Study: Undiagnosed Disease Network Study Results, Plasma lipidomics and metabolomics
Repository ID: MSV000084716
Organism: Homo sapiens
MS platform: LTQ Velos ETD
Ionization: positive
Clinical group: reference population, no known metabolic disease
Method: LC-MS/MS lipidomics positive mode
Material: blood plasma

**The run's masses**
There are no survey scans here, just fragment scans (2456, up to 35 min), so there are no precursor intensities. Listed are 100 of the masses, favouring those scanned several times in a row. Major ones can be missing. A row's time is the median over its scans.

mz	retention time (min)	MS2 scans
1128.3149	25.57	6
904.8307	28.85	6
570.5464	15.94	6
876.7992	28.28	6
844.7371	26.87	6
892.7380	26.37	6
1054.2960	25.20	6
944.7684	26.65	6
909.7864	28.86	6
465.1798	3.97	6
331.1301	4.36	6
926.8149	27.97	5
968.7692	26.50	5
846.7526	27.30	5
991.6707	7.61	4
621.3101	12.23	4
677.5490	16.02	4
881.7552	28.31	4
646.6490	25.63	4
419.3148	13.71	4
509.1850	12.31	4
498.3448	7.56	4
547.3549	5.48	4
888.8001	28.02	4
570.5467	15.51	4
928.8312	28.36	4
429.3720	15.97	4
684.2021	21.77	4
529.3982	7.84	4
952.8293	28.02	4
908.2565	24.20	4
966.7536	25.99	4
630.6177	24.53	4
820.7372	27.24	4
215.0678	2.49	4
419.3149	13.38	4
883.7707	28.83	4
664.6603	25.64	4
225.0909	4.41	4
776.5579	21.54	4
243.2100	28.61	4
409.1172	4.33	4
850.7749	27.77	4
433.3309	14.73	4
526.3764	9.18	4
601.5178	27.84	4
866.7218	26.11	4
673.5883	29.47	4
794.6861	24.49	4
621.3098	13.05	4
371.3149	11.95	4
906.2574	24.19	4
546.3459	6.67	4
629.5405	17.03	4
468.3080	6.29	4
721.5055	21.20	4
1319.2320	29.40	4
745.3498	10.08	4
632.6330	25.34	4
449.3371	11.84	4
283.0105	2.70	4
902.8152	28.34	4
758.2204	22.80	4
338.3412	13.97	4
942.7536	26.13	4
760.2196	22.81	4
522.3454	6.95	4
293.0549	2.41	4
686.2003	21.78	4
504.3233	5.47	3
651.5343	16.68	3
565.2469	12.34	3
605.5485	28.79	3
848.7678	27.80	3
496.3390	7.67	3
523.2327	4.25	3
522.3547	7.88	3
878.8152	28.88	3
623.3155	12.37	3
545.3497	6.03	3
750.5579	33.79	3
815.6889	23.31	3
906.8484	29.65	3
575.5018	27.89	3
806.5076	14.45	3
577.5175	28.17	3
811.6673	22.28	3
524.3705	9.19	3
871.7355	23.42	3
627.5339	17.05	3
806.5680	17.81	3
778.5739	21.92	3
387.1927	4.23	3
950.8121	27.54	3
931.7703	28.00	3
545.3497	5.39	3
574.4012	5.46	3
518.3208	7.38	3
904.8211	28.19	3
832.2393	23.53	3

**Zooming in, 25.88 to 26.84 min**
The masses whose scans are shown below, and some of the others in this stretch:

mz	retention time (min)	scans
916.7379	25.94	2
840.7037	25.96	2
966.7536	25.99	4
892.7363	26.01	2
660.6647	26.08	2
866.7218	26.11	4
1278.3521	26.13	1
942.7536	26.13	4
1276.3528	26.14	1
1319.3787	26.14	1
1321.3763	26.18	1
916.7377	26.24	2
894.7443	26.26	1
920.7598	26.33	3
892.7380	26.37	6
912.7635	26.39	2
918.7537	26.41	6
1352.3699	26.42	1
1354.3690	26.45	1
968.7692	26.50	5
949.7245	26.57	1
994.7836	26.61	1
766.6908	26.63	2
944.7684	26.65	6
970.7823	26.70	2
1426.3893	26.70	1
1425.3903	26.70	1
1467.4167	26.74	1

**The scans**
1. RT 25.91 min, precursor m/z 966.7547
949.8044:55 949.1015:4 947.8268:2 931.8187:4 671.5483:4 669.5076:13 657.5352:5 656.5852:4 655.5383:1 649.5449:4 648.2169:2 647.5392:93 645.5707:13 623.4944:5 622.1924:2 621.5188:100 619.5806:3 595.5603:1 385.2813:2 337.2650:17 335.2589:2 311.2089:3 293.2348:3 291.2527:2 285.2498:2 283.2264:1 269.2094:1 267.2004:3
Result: Ion formula probably C63H100NO6+.

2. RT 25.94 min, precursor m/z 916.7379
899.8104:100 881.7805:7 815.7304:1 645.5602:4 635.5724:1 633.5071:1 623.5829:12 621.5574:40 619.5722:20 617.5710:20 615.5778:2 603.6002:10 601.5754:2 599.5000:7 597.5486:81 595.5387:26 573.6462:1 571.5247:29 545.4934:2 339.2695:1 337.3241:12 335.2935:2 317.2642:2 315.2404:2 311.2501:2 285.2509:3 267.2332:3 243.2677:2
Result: Ion formula probably C59H98NO6+.

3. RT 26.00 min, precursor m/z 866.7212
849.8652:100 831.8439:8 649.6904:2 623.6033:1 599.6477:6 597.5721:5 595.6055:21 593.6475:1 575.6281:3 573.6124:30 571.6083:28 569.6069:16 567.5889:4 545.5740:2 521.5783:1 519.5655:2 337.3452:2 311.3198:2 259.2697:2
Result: Ion formula probably C55H96NO6+. Much of the strong signal is not assigned to this ion.

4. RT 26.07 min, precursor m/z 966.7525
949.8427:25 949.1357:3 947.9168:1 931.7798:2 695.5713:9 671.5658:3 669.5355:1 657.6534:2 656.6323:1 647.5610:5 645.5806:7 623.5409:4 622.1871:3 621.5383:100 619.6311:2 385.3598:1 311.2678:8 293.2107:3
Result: Ion formula probably C63H100NO6+.
Assigned peaks: 647.5610 C41H75O5+ | 645.5806 C42H77O4+ | 621.5383 C46H69+

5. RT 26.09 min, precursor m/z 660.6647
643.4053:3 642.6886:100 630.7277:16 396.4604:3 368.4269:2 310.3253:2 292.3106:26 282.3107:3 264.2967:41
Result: Composition C44H86NO2+; not identified further. A better scan would help confirm this. Much of the strong signal is not assigned to this ion.

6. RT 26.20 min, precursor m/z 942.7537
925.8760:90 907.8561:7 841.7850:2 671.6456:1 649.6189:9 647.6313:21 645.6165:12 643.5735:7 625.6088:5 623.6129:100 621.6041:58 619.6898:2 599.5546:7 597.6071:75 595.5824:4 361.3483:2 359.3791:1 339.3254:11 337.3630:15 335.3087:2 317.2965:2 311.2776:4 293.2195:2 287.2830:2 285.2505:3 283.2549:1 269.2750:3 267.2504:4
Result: Ion formula probably C61H100NO6+. (p = 0.79). Class: Glycerolipids.
Assigned peaks: 647.6313 C43H83O3+ | 645.6165 C43H81O3+ | 623.6129 C44H79O+ | 599.5546 C44H71+ | 339.3254 C22H43O2+

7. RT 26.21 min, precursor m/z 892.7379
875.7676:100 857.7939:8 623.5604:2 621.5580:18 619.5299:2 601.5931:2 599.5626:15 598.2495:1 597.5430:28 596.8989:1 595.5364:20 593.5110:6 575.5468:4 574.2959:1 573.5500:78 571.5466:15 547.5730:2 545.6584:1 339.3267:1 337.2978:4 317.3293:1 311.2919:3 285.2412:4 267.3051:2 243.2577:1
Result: Ion formula probably C57H98NO6+. (p = 0.87). Class: Glycerolipids.
Assigned peaks: 621.5580 C43H73O2+ | 599.5626 C37H75O5+ | 597.5430 C37H73O5+ | 573.5500 C38H71NO2+• | 571.5466 C39H71O2+

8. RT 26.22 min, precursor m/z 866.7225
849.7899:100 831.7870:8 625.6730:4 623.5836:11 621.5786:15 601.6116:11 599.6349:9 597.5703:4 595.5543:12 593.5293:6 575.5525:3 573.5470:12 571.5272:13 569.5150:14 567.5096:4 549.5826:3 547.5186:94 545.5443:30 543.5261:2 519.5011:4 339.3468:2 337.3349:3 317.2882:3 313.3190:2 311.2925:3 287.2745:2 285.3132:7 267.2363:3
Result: Ion formula probably C55H96NO6+.

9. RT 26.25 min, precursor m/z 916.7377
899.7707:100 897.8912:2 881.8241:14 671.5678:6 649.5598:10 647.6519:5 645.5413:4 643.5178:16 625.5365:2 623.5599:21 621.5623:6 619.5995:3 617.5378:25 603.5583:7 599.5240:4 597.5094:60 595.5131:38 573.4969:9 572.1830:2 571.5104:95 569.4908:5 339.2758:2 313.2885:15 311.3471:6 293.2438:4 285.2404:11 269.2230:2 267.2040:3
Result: Ion formula probably C59H98NO6+. (p = 0.83). Class: Glycerolipids.
Assigned peaks: 643.5178 C40H69NO5+• | 623.5599 C39H75O5+ | 621.5623 C43H73O2+ | 617.5378 C39H71NO4+• | 599.5240 C36H71O6+ | 597.5094 C36H69O6+ | 595.5131 C43H65N+• | 569.4908 C38H65O3+ | 313.2885 C23H37+

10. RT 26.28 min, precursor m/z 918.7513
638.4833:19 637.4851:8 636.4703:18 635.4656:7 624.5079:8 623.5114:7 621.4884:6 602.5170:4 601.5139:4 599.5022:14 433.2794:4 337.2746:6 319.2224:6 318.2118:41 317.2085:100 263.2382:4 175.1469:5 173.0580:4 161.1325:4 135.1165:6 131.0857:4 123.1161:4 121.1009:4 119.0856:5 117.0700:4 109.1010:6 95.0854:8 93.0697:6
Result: Ion formula probably C59H100NO6+.

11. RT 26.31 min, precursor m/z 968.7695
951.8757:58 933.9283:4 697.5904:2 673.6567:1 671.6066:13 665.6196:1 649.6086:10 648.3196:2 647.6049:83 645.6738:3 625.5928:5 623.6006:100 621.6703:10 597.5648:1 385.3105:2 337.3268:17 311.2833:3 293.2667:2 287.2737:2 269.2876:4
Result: Ion formula probably C63H102NO6+. A better scan would help confirm this.

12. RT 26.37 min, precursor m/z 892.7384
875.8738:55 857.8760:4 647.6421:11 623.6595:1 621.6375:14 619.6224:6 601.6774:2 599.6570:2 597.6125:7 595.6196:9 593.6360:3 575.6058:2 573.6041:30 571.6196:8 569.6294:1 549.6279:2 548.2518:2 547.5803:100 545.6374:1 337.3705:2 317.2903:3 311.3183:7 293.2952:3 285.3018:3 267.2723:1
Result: Ion formula probably C57H98NO6+. A better scan would help confirm this.

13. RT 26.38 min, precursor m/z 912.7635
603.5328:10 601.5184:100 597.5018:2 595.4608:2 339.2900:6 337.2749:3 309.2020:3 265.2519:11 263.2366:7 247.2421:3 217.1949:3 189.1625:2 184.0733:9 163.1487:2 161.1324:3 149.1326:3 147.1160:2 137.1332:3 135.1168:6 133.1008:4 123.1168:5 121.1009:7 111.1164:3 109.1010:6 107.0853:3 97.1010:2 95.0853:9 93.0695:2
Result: Ion formula probably C57H102NO7+.
Assigned peaks: 603.5328 C39H71O4+ | 601.5184 C39H69O4+ | 339.2900 C21H39O3+ | 265.2519 C18H33O+ | 263.2366 C18H31O+ | 135.1168 C10H15+ | 133.1008 C10H13+ | 123.1168 C9H15+ | 121.1009 C9H13+ | 109.1010 C8H13+ | 95.0853 C7H11+

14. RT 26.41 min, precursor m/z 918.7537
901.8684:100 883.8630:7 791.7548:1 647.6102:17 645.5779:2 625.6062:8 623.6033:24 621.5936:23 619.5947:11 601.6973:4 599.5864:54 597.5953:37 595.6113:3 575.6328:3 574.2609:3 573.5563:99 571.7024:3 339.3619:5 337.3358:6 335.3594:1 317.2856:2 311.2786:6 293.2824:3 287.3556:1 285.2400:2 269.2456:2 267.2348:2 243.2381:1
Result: Ion formula probably C59H100NO6+.

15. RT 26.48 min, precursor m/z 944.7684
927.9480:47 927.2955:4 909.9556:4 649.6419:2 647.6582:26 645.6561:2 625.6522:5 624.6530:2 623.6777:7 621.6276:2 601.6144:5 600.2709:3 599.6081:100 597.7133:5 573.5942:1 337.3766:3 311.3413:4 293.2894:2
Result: Ion formula probably C61H102NO6+.

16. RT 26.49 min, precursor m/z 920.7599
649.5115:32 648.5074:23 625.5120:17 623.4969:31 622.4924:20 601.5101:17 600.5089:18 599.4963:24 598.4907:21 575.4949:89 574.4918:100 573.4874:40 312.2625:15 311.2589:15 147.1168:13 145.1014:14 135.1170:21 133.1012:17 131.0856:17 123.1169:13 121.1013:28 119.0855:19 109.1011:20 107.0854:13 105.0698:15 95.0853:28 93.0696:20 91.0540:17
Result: Ion formula probably C59H100NO6+. What was isolated is the M+2 isotope of that ion.

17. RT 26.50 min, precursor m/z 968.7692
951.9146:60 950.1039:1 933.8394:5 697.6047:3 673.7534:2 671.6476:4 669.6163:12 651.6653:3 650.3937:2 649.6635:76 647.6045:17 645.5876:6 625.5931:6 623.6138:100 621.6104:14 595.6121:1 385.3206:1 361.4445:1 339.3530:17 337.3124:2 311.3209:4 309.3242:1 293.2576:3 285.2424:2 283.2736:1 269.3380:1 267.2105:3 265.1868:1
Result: Ion formula probably C63H102NO6+.
Assigned peaks: 669.6163 C45H81O3+ | 649.6635 C47H85+ | 625.5931 C43H77O2+ | 623.6138 C44H79O+

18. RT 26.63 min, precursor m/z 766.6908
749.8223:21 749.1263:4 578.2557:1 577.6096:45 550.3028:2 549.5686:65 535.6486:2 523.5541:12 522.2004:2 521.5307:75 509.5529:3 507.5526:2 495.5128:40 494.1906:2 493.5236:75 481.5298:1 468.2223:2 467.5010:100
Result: Ion formula probably C47H92NO6+.

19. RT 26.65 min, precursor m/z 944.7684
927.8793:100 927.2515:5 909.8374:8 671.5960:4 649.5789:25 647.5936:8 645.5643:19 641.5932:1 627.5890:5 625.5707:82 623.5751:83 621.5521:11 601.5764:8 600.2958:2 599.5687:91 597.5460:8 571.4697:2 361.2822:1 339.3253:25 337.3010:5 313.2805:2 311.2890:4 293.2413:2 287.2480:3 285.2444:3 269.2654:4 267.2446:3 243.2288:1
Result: Ion formula probably C61H102NO6+.

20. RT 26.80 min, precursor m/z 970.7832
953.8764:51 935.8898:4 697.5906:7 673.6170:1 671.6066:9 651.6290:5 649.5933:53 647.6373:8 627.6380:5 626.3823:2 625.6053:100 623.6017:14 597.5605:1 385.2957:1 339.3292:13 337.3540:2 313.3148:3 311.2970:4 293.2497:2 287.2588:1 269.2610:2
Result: Ion formula probably C63H104NO6+.

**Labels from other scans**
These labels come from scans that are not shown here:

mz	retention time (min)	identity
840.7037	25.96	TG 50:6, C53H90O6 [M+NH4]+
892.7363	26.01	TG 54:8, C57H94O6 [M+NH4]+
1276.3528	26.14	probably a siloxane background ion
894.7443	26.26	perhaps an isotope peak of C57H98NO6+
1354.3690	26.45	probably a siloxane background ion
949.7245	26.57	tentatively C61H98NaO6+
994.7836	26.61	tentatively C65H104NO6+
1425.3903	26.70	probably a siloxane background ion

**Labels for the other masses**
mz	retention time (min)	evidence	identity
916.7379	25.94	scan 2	tentatively C59H98NO6+
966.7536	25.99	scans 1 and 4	tentatively C63H100NO6+
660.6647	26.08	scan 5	probably C44H86NO2+ (the spectrum may be mixed)
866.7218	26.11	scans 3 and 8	tentatively C55H96NO6+ (the spectrum may be mixed)
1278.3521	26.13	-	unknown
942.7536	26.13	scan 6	tentatively C61H100NO6+
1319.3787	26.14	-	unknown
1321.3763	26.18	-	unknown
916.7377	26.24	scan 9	tentatively C59H98NO6+
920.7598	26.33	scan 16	perhaps an isotope peak of C59H100NO6+
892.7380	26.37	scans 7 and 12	tentatively C57H98NO6+
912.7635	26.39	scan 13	tentatively C57H102NO7+
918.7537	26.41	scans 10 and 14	tentatively C59H100NO6+
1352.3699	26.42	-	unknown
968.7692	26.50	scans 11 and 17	tentatively C63H102NO6+
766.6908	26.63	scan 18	tentatively C47H92NO6+
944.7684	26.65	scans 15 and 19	tentatively C61H102NO6+
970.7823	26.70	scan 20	tentatively C63H104NO6+
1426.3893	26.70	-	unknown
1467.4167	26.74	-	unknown